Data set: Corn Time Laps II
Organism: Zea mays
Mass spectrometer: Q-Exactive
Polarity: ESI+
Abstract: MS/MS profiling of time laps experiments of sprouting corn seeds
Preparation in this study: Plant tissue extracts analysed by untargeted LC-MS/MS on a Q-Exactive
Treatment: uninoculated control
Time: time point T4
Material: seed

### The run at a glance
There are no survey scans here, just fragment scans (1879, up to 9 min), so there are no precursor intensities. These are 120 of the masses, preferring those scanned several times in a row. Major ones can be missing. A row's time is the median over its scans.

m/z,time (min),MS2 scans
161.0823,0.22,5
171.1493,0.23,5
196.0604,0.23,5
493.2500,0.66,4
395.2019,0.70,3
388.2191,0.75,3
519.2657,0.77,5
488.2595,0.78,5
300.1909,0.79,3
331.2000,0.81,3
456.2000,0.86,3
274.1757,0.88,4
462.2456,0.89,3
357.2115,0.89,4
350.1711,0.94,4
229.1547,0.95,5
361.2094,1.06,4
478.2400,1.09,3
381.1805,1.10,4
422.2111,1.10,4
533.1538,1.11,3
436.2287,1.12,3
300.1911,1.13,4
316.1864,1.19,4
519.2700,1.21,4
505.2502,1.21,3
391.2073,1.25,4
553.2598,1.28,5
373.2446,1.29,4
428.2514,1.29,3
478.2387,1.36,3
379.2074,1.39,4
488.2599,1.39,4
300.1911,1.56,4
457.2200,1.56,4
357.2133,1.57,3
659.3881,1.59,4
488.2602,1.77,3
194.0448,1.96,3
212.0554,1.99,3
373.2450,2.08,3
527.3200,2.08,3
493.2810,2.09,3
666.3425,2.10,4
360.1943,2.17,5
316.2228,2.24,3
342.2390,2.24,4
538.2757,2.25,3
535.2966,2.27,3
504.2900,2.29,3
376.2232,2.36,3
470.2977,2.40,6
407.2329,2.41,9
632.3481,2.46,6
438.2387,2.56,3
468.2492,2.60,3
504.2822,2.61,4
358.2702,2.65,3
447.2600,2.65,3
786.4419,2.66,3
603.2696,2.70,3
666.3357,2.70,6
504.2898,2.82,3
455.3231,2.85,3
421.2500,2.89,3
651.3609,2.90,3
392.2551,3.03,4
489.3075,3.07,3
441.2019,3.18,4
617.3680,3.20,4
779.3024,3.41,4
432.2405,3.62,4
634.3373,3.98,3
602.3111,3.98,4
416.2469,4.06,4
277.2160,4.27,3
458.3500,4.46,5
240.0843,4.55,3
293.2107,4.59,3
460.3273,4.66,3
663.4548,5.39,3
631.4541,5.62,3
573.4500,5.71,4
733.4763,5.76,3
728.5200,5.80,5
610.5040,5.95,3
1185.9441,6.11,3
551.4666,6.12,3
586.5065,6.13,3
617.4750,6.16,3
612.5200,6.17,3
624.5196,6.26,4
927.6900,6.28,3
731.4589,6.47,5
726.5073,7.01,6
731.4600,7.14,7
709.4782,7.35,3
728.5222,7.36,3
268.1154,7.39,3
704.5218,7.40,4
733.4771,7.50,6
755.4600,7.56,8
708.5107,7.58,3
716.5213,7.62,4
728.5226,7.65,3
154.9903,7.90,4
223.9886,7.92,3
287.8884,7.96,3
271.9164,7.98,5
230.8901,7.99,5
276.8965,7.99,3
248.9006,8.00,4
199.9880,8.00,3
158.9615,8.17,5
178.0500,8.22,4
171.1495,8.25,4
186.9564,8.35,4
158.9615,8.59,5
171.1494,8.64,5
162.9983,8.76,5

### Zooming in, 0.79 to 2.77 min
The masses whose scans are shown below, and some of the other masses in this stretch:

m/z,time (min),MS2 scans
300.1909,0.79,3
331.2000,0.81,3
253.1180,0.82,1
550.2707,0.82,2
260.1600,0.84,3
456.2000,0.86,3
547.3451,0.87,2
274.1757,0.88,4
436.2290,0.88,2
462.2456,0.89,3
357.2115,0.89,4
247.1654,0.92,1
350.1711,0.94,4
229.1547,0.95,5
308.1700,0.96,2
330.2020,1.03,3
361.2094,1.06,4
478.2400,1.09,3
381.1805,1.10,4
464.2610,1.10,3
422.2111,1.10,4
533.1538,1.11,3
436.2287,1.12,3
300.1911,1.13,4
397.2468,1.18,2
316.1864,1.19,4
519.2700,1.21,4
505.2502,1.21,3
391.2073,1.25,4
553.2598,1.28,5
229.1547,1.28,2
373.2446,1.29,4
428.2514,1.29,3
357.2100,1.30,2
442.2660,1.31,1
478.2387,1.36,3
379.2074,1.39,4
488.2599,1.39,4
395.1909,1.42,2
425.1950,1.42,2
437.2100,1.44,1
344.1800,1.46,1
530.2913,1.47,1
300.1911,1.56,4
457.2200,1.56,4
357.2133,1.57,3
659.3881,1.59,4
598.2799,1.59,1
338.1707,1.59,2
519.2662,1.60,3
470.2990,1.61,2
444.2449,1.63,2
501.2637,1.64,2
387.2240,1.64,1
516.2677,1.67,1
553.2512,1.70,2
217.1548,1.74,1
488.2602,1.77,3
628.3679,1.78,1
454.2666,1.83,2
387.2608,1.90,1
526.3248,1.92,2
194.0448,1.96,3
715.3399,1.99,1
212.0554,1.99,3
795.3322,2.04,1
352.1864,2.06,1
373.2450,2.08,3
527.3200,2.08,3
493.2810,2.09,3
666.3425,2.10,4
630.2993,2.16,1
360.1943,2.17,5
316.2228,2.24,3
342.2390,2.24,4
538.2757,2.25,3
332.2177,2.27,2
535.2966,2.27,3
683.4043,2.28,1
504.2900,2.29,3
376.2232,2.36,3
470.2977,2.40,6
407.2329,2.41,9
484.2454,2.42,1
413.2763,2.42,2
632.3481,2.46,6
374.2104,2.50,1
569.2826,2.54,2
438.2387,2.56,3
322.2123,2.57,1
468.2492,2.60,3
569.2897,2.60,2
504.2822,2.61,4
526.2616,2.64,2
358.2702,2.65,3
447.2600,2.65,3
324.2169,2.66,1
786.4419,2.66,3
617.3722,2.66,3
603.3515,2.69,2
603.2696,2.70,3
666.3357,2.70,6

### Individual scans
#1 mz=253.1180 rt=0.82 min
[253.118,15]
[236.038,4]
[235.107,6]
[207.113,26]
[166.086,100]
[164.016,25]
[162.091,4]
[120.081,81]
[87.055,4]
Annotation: Ion formula C12H17N2O4+; adduct and structure open. Confidence 1.00. Likely class: Carboxylic acids and derivatives.
Annotated peaks:
- 120.081 C8H10N+
- 162.091 C10H12NO+ loss of C2H5NO3
- 166.086 C9H12NO2+ loss of C3H5NO2
- 207.113 C11H15N2O2+ loss of CH2O2
- 235.107 C12H15N2O3+ loss of H2O
- 253.118 precursor

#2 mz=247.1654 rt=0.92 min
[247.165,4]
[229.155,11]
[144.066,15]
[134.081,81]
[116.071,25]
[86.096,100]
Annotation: C11H23N2O4+; most likely C11H22N2O4 as [M+H]+. No structure assigned. Confidence 1.00.
Chance of each structure for C11H22N2O4 [M+H]+:
- CCC(C)C(N)C(=O)NC(C(=O)OC)C(C)O (in silico) (10%)
- other (90%)
Annotated peaks:
- 86.096 C5H12N+
- 116.071 C5H10NO2+
- 134.081 C5H12NO3+
- 144.066 C6H10NO3+
- 229.155 C11H21N2O3+ loss of H2O
- 247.165 precursor

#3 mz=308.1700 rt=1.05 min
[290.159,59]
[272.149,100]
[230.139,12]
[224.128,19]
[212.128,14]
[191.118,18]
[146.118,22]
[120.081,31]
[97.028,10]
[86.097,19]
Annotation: C13H26NO7+; most likely C13H25NO7 as [M+H]+. No structure assigned. Confidence 0.93.
Annotated peaks:
- 86.097 C5H12N+
- 97.028 C5H5O2+
- 120.081 C8H10N+
- 146.118 C7H16NO2+
- 212.128 C11H18NO3+
- 224.128 C12H18NO3+
- 230.139 C11H20NO4+ loss of C2H6O3
- 272.149 C13H22NO5+ loss of 2 H2O
- 290.159 C13H24NO6+ loss of H2O

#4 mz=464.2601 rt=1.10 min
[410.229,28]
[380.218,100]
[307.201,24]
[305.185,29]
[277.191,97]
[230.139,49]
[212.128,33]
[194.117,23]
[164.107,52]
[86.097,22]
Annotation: C20H38N3O9+; most likely C20H37N3O9 as [M+H]+. No structure assigned. Confidence 0.98.
Chance of each structure for C20H37N3O9 [M+H]+:
- CC(C)CC(NCC(=O)C(O)C(O)C(O)CO)C(=O)NC(CC(C)C)C(=O)NCC(=O)O (in silico) (11%)
- other (89%)
Annotated peaks:
- 86.097 C5H12N+
- 164.107 C10H14NO+
- 194.117 C11H16NO2+
- 212.128 C11H18NO3+
- 230.139 C11H20NO4+
- 305.185 C17H25N2O3+
- 307.201 C17H27N2O3+
- 380.218 C19H30N3O5+
- 410.229 C20H32N3O6+ loss of 3 H2O

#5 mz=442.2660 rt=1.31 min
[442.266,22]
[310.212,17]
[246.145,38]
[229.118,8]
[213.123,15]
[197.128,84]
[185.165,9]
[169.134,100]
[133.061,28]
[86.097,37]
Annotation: C20H36N5O6+; most likely C20H35N5O6 as [M+H]+. No structure assigned. Confidence 0.97. Likely class: Polypeptides.
Chance of each structure for C20H35N5O6 [M+H]+:
- CC(C)CC(NC(=O)C(NC(=O)C1CCCN1)C(C)C)C(=O)NC(CC(N)=O)C(=O)O (in silico) (7%)
- CCC(C)C(NC(=O)C(NC(=O)C1CCCN1)C(C)C)C(=O)NC(CC(N)=O)C(=O)O (in silico) (6%)
- other (87%)
Annotated peaks:
- 86.097 C5H12N+
- 133.061 C4H9N2O3+
- 169.134 C9H17N2O+
- 185.165 C10H21N2O+
- 197.128 C10H17N2O2+
- 213.123 C10H17N2O3+
- 229.118 C10H17N2O4+
- 246.145 C10H20N3O4+
- 310.212 C16H28N3O3+
- 442.266 precursor

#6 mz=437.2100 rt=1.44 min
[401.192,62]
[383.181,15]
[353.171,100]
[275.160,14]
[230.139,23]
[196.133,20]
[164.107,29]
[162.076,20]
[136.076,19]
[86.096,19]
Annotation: C18H33N2O10+; most likely C18H32N2O10 as [M+H]+. No structure assigned. Confidence 0.81.
Annotated peaks:
- 86.096 C5H12N+
- 136.076 C8H10NO+
- 162.076 C6H12NO4+
- 164.107 C10H14NO+
- 196.133 C11H18NO2+
- 230.139 C11H20NO4+
- 275.160 C12H23N2O5+
- 353.171 C17H25N2O6+
- 383.181 C18H27N2O7+ loss of 3 H2O
- 401.192 C18H29N2O8+ loss of 2 H2O

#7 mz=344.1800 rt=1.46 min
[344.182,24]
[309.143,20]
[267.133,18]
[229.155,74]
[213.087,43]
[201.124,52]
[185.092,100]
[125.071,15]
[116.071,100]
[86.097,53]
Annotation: C15H26N3O6+; most likely C15H25N3O6 as [M+H]+. No structure assigned. Confidence 0.99.
Annotated peaks:
- 86.097 C5H12N+
- 116.071 C5H10NO2+
- 125.071 C6H9N2O+
- 185.092 C8H13N2O3+
- 201.124 C9H17N2O3+
- 213.087 C9H13N2O4+
- 229.155 C11H21N2O3+
- 267.133 C13H19N2O4+ loss of C2H7NO2
- 309.143 C15H21N2O5+ loss of H2O + NH3
- 344.182 precursor

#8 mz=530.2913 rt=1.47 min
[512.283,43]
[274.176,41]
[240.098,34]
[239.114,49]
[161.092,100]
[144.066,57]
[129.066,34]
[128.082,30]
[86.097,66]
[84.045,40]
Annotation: C22H40N7O8+; most likely C22H39N7O8 as [M+H]+. No structure assigned. Confidence 0.86.
Chance of each structure for C22H39N7O8 [M+H]+:
- COC(=O)C(CCC(N)=O)NC(=O)C(CC(C)C)NC(=O)C(CCC(N)=O)NC(=O)C(N)CCC(N)=O (in silico) (13%)
- other (87%)
Annotated peaks:
- 84.045 C4H6NO+
- 86.097 C5H12N+
- 128.082 C5H10N3O+
- 129.066 C5H9N2O2+
- 144.066 C6H10NO3+
- 161.092 C6H13N2O3+
- 512.283 C22H38N7O7+ loss of H2O

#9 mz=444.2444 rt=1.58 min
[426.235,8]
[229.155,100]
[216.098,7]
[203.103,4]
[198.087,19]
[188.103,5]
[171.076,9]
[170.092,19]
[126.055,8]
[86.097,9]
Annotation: C19H34N5O7+; most likely C19H33N5O7 as [M+H]+. No structure assigned. Confidence 1.00.
Annotated peaks:
- 86.097 C5H12N+
- 126.055 C6H8NO2+
- 170.092 C7H12N3O2+
- 171.076 C7H11N2O3+
- 188.103 C7H14N3O3+
- 198.087 C8H12N3O3+
- 203.103 C8H15N2O4+
- 216.098 C8H14N3O4+
- 229.155 C11H21N2O3+
- 426.235 C19H32N5O6+ loss of H2O

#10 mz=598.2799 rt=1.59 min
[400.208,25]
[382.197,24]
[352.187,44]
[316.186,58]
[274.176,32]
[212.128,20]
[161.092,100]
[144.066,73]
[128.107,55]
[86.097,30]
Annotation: Neutral losses: C12H20O10 to 274.176. Small ions: 161.092 C6H13N2O3+, 144.066 C6H10NO3+, 86.097 C5H12N+. Commonly read as 86.097 (leucine or isoleucine immonium), though other structures fit.

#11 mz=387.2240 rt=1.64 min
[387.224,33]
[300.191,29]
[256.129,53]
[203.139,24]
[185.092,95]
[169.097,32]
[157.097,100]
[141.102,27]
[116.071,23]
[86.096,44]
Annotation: C17H31N4O6+; most likely C17H30N4O6 as [M+H]+. No structure assigned. Confidence 1.00.
Annotated peaks:
- 86.096 C5H12N+
- 116.071 C5H10NO2+
- 141.102 C7H13N2O+
- 157.097 C7H13N2O2+
- 169.097 C8H13N2O2+
- 185.092 C8H13N2O3+
- 203.139 C9H19N2O3+
- 256.129 C11H18N3O4+
- 300.191 C14H26N3O4+ loss of C3H5NO2
- 387.224 precursor

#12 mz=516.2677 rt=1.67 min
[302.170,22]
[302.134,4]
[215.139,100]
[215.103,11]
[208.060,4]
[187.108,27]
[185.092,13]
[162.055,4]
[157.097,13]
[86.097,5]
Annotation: C22H38N5O9+; most likely C22H37N5O9 as [M+H]+. No structure assigned. Confidence 0.99.
Chance of each structure for C22H37N5O9 [M+H]+:
- CC(C)C(NC(=O)C1CCCN1C(=O)C(CO)NC(=O)C(NC(=O)C(N)CC(=O)O)C(C)C)C(=O)O (in silico) (12%)
- other (88%)
Annotated peaks:
- 86.097 C5H12N+
- 157.097 C7H13N2O2+
- 185.092 C8H13N2O3+
- 187.108 C8H15N2O3+
- 215.103 C9H15N2O4+
- 215.139 C10H19N2O3+
- 302.170 C13H24N3O5+

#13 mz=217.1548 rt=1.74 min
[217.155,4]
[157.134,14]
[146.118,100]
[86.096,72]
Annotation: C10H21N2O3+; most likely C10H20N2O3 as [M+H]+. No structure assigned. Confidence 0.99. Likely class: Carboxylic acids and derivatives.
Annotated peaks:
- 86.096 C5H12N+
- 146.118 C7H16NO2+ loss of C3H5NO
- 157.134 C8H17N2O+ loss of C2H4O2
- 217.155 precursor

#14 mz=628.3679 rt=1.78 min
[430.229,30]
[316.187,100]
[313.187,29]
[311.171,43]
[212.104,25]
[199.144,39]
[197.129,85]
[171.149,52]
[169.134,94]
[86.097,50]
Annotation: C28H50N7O9+; most likely C28H49N7O9 as [M+H]+. No structure assigned. Confidence 0.93.
Annotated peaks:
- 86.097 C5H12N+
- 169.134 C9H17N2O+
- 171.149 C9H19N2O+
- 197.129 C10H17N2O2+
- 199.144 C10H19N2O2+
- 212.104 C9H14N3O3+
- 430.229 C18H32N5O7+

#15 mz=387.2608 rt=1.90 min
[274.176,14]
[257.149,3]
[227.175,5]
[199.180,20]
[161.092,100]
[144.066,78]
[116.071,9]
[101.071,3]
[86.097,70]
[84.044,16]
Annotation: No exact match. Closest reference: isoleucylisoleucyllysine, CCC(C)C(N)C(=O)NC(C(=O)NC(CCCCN)C(=O)O)C(C)CC ([M+H]+ 373.2809), shifted by +13.9793 (+O -H2). (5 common, 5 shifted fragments) So [M+H]+ of C18H34N4O5. Most simply CH2 oxidized to a carbonyl, position undetermined. The formula is firmer than the structure.
Annotated peaks:
- 84.044 C4H6NO+
- 86.097 C5H12N+
- 116.071 C5H10NO2+
- 144.066 C6H10NO3+
- 161.092 C6H13N2O3+
- 199.180 C11H23N2O+
- 227.175 C12H23N2O2+
- 274.176 C12H24N3O4+

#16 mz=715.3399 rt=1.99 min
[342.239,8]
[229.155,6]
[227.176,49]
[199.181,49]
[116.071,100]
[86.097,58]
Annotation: Ion C32H51N4O14+; neutral C32H50N4O14, RDBE 10; structure open.
Annotated peaks:
- 86.097 C5H12N+
- 116.071 C5H10NO2+
- 199.181 C11H23N2O+
- 227.176 C12H23N2O2+
- 229.155 C11H21N2O3+
- 342.239 C17H32N3O4+

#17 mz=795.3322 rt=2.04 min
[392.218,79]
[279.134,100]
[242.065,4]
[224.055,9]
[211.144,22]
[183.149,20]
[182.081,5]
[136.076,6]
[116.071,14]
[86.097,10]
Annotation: Small ions: 116.071 C5H10NO2+, 86.097 C5H12N+.

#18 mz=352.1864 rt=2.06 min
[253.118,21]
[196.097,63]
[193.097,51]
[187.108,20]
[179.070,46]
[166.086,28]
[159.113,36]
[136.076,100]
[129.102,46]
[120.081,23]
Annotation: C17H26N3O5+; most likely C17H25N3O5 as [M+H]+. No structure assigned. Confidence 1.00.
Annotated peaks:
- 120.081 C8H10N+
- 129.102 C6H13N2O+
- 136.076 C8H10NO+
- 159.113 C7H15N2O2+
- 166.086 C9H12NO2+
- 179.070 C10H11O3+
- 187.108 C8H15N2O3+
- 193.097 C10H13N2O2+
- 196.097 C10H14NO3+
- 253.118 C12H17N2O4+ loss of C5H9NO

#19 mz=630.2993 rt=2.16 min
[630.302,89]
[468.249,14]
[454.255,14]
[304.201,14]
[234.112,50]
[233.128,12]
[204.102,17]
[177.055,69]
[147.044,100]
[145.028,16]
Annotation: C32H44N3O10+; most likely C32H43N3O10 as [M+H]+. No structure assigned. Confidence 0.99. Likely class: Cinnamic acids and derivatives.
Annotated peaks:
- 145.028 C9H5O2+
- 147.044 C9H7O2+
- 177.055 C10H9O3+
- 204.102 C12H14NO2+
- 233.128 C13H17N2O2+
- 234.112 C13H16NO3+
- 304.201 C17H26N3O2+
- 454.255 C22H36N3O7+
- 468.249 C26H34N3O5+
- 630.302 precursor

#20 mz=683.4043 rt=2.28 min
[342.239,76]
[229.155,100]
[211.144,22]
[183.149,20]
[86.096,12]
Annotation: Ion formula C31H55N8O9+; adduct and structure open. A better scan would help confirm this. Confidence 0.93.
Annotated peaks:
- 86.096 C5H12N+
- 183.149 C10H19N2O+
- 211.144 C11H19N2O2+
- 229.155 C11H21N2O3+

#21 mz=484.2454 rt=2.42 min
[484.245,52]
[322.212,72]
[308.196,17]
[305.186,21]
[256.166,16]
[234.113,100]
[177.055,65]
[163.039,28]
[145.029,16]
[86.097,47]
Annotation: Ion formula C26H34N3O6+; adduct and structure open. Confidence 1.00.
Annotated peaks:
- 86.097 C5H12N+
- 145.029 C9H5O2+
- 163.039 C9H7O3+
- 177.055 C10H9O3+
- 234.113 C13H16NO3+
- 256.166 C12H22N3O3+
- 305.186 C17H25N2O3+
- 308.196 C16H26N3O3+
- 322.212 C17H28N3O3+
- 484.245 precursor

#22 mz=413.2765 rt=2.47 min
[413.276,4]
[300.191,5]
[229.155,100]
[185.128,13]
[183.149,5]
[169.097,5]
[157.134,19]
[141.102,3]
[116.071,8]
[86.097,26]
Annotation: C20H37N4O5+; most likely C20H36N4O5 as [M+H]+. No structure assigned. Confidence 0.98.
Annotated peaks:
- 86.097 C5H12N+
- 116.071 C5H10NO2+
- 157.134 C8H17N2O+
- 169.097 C8H13N2O2+
- 183.149 C10H19N2O+
- 185.128 C9H17N2O2+
- 229.155 C11H21N2O3+
- 300.191 C14H26N3O4+
- 413.276 precursor

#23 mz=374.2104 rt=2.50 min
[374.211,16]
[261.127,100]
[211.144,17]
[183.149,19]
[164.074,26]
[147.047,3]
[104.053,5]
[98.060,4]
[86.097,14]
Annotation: C17H32N3O4S+; most likely C17H31N3O4S as [M+H]+. No structure assigned. Confidence 0.99.
Annotated peaks:
- 86.097 C5H12N+
- 104.053 C4H10NS+
- 164.074 C6H14NO2S+
- 183.149 C10H19N2O+
- 211.144 C11H19N2O2+
- 261.127 C11H21N2O3S+
- 374.211 precursor

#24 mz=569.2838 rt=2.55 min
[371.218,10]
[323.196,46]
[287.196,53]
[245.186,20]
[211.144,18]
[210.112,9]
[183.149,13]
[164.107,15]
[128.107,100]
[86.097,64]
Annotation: Small ions: 86.097 C5H12N+. Commonly read as 86.097 (leucine or isoleucine immonium), though other structures fit.

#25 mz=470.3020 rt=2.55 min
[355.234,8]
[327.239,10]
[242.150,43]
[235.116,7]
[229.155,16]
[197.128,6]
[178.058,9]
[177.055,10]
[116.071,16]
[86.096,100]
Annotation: Small ions: 116.071 C5H10NO2+, 86.096 C5H12N+. Commonly read as 86.096 (leucine or isoleucine immonium), though other structures fit.

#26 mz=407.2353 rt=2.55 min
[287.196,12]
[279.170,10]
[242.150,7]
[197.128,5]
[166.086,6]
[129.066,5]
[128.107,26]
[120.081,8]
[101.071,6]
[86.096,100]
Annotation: Small ions: 120.081 C8H10N+, 101.071 C4H9N2O+, 86.096 C5H12N+. Commonly read as 86.096 (leucine or isoleucine immonium), though other structures fit.

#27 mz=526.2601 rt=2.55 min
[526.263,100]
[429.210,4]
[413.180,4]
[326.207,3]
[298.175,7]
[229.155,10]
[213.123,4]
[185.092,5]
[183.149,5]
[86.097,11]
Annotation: Small ions: 86.097 C5H12N+. Commonly read as 86.097 (leucine or isoleucine immonium), though other structures fit. Candidate ion formulas, none certain: C21H40N3O12+, score 0.10.

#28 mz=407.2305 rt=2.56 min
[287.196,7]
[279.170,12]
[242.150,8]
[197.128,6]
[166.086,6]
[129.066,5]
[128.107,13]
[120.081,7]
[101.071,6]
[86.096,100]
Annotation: C20H31N4O5+; most likely C20H30N4O5 as [M+H]+. No structure assigned. A better scan would help confirm this. Confidence 0.71.
Chance of each structure for C20H30N4O5 [M+H]+:
- Gln-Leu-Phe, CC(C)CC(NC(=O)C(N)CCC(N)=O)C(=O)NC(Cc1ccccc1)C(=O)O (27%)
- Gln-Ile-Phe, CCC(C)C(NC(=O)C(N)CCC(N)=O)C(=O)NC(Cc1ccccc1)C(=O)O (7%)
- other (66%)
Annotated peaks:
- 86.096 C5H12N+
- 101.071 C4H9N2O+
- 120.081 C8H10N+
- 128.107 C7H14NO+
- 129.066 C5H9N2O2+
- 166.086 C9H12NO2+
- 197.128 C10H17N2O2+
- 242.150 C11H20N3O3+
- 279.170 C15H23N2O3+
- 287.196 C14H27N2O4+

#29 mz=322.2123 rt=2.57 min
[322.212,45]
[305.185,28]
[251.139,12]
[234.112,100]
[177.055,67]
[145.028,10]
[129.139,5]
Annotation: Ion formula C17H28N3O3+; adduct and structure open. Confidence 0.99.
Annotated peaks:
- 129.139 C7H17N2+
- 145.028 C9H5O2+
- 177.055 C10H9O3+
- 234.112 C13H16NO3+ loss of C4H12N2
- 251.139 C13H19N2O3+ loss of C4H9N
- 305.185 C17H25N2O3+ loss of NH3
- 322.212 precursor

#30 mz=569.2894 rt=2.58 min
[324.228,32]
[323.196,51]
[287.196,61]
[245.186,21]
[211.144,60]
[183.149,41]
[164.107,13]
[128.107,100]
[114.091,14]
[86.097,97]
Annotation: Neutral losses: C12H20O10 to 245.186. Small ions: 86.097 C5H12N+. Commonly read as 86.097 (leucine or isoleucine immonium), though other structures fit.

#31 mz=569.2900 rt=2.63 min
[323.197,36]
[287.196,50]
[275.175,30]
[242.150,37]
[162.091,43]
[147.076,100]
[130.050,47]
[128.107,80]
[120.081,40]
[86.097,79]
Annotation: Small ions: 147.076 C5H11N2O3+, 130.050 C5H8NO3+, 120.081 C8H10N+, 86.097 C5H12N+. Commonly read as 120.081 (phenylalanine immonium), 86.097 (leucine or isoleucine immonium), though other structures fit.

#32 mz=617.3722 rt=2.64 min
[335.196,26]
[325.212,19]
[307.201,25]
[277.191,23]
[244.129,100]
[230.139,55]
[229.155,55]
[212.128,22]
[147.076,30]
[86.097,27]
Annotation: Small ions: 147.076 C5H11N2O3+, 86.097 C5H12N+. Commonly read as 86.097 (leucine or isoleucine immonium), though other structures fit. Candidate ion formulas, none certain: C34H54N2O6P+, score 0.09.

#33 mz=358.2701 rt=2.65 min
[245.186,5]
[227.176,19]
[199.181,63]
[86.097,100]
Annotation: C18H36N3O4+; most likely C18H35N3O4 as [M+H]+. No structure assigned. Confidence 0.99.
Chance of each structure for C18H35N3O4 [M+H]+:
- Leu-leu-leu, CC(C)CC(N)C(=O)NC(CC(C)C)C(=O)NC(CC(C)C)C(=O)O (15%)
- Ile-Ile-Ile, CCC(C)C(N)C(=O)NC(C(=O)NC(C(=O)O)C(C)CC)C(C)CC (4%)
- other (81%)
Annotated peaks:
- 86.097 C5H12N+
- 199.181 C11H23N2O+
- 227.176 C12H23N2O2+
- 245.186 C12H25N2O3+

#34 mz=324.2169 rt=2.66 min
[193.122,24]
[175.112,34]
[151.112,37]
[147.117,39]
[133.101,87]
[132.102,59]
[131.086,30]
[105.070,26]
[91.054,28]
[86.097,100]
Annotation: JA-L-Ile, CCC=CCC1C(=O)CCC1CC(=O)NC(C(=O)O)C(C)CC or a close isomer (C18H29NO4, [M+H]+). Confidence 0.91.
Annotated peaks:
- 86.097 C5H12N+
- 91.054 C7H7+
- 105.070 C8H9+
- 131.086 C10H11+
- 132.102 C6H14NO2+
- 133.101 C10H13+
- 147.117 C11H15+
- 151.112 C10H15O+
- 175.112 C12H15O+
- 193.122 C12H17O2+

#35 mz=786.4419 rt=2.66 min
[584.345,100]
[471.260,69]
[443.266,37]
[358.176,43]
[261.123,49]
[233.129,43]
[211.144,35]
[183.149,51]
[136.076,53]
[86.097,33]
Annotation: Tentative composition C39H60N7O10+. Confidence 0.58.
Annotated peaks:
- 86.097 C5H12N+
- 136.076 C8H10NO+
- 183.149 C10H19N2O+
- 211.144 C11H19N2O2+
- 233.129 C13H17N2O2+
- 261.123 C14H17N2O3+

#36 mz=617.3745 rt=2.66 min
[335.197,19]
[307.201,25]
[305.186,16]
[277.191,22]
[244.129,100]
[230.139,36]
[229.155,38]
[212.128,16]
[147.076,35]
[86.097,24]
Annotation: Small ions: 147.076 C5H11N2O3+, 86.097 C5H12N+. Commonly read as 86.097 (leucine or isoleucine immonium), though other structures fit.

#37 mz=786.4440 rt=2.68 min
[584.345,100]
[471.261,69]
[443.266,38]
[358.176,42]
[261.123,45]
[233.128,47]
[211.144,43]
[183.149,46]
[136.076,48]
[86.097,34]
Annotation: Tentative composition C39H60N7O10+. Confidence 0.58.
Annotated peaks:
- 86.097 C5H12N+
- 136.076 C8H10NO+
- 183.149 C10H19N2O+
- 211.144 C11H19N2O2+
- 233.128 C13H17N2O2+
- 261.123 C14H17N2O3+

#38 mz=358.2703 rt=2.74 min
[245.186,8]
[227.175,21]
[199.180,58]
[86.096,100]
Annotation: C18H36N3O4+; most likely C18H35N3O4 as [M+H]+. No structure assigned. Confidence 0.99.
Chance of each structure for C18H35N3O4 [M+H]+:
- Leu-leu-leu, CC(C)CC(N)C(=O)NC(CC(C)C)C(=O)NC(CC(C)C)C(=O)O (15%)
- Ile-Ile-Ile, CCC(C)C(N)C(=O)NC(C(=O)NC(C(=O)O)C(C)CC)C(C)CC (4%)
- other (81%)
Annotated peaks:
- 86.096 C5H12N+
- 199.180 C11H23N2O+
- 227.175 C12H23N2O2+
- 245.186 C12H25N2O3+

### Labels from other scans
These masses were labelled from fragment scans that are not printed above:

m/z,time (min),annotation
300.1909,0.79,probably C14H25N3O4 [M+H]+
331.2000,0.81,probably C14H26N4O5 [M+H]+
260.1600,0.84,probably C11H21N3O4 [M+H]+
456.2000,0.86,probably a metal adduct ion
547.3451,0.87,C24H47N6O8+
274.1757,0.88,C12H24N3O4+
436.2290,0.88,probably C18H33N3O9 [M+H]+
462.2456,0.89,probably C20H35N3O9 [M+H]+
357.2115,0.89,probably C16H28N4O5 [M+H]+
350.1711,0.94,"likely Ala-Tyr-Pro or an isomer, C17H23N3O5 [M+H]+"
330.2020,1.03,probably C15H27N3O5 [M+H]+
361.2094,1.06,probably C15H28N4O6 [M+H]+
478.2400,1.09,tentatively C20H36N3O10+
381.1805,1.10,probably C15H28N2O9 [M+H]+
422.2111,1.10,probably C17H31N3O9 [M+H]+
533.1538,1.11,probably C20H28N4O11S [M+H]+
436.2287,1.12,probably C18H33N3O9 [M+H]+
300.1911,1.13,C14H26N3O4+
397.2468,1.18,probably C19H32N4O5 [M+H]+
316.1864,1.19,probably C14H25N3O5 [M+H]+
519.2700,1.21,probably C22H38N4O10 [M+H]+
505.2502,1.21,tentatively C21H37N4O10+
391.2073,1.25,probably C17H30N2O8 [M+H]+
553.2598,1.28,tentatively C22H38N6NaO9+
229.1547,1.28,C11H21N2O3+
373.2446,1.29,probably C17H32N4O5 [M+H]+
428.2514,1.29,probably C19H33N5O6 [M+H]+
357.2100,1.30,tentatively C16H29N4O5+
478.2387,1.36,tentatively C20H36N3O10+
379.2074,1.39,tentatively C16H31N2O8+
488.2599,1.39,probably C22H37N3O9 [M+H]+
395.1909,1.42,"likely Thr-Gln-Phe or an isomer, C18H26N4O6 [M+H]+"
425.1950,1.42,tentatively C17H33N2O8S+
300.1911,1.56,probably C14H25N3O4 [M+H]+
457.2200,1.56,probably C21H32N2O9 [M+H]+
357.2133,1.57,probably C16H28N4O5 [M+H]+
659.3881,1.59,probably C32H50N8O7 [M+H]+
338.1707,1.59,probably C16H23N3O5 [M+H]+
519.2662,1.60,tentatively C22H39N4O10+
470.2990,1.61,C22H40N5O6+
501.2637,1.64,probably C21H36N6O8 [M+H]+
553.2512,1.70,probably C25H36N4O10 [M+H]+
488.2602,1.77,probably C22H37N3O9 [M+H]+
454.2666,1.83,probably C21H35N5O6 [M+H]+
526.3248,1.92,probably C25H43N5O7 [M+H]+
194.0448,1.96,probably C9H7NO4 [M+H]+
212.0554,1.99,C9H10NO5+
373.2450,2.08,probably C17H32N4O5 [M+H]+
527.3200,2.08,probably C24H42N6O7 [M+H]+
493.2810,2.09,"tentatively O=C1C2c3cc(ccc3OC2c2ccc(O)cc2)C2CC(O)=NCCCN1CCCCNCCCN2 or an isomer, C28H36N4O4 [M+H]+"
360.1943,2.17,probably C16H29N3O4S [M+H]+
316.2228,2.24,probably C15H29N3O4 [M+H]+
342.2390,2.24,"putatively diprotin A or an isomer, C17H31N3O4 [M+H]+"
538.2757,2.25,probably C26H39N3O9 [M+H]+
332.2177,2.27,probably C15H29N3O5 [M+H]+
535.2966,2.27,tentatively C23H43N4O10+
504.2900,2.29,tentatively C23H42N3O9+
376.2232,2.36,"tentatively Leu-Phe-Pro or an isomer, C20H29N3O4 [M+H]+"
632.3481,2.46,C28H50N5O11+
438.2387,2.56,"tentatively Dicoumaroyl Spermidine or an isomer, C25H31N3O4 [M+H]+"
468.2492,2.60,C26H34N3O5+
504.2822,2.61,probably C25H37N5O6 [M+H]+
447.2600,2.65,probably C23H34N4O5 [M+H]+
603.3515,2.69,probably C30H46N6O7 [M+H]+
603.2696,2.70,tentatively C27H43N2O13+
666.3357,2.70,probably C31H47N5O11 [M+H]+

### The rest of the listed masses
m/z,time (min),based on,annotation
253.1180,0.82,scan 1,C12H17N2O4+
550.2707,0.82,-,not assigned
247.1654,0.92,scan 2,probably C11H22N2O4 [M+H]+
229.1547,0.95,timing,probably [M+H-H2O]+ of the molecule that gives 247.1654 (C11H22N2O4)
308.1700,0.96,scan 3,probably C13H25NO7 [M+H]+
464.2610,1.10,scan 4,probably C20H37N3O9 [M+H]+
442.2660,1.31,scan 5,probably C20H35N5O6 [M+H]+
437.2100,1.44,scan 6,probably C18H32N2O10 [M+H]+
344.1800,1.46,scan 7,probably C15H25N3O6 [M+H]+
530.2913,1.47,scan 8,probably C22H39N7O8 [M+H]+
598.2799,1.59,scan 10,not assigned
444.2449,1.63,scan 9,probably C19H33N5O7 [M+H]+
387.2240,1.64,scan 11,probably C17H30N4O6 [M+H]+
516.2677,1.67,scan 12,probably C22H37N5O9 [M+H]+
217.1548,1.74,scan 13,probably C10H20N2O3 [M+H]+
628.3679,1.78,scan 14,probably C28H49N7O9 [M+H]+
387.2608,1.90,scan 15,probably C18H34N4O5 [M+H]+
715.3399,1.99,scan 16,C32H51N4O14+
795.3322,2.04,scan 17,not assigned
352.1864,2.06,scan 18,probably C17H25N3O5 [M+H]+
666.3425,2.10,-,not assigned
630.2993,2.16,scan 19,probably C32H43N3O10 [M+H]+
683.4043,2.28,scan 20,probably C31H55N8O9+
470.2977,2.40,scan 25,not assigned
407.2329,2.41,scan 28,probably C20H30N4O5 [M+H]+
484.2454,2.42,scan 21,C26H34N3O6+
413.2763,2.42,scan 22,probably C20H36N4O5 [M+H]+
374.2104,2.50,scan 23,probably C17H31N3O4S [M+H]+
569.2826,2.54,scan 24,not assigned
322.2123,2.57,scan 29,C17H28N3O3+
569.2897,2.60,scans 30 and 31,not assigned
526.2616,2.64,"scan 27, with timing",probably [M+Na]+ of the molecule that gives 504.2822 (C25H37N5O6)
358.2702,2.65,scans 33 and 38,probably C18H35N3O4 [M+H]+
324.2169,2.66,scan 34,"JA-L-Ile or an isomer, C18H29NO4 [M+H]+"
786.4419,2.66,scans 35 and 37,tentatively C39H60N7O10+
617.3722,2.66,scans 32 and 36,not assigned

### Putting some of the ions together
- At 0.92 min, 2 masses probably come from one molecule, C11H22N2O4: 247.1654 [M+H]+ and 229.1547 [M+H-H2O]+.
- At 2.61 min, 2 masses probably come from one molecule, C25H37N5O6: 504.2822 [M+H]+ and 526.2616 [M+Na]+.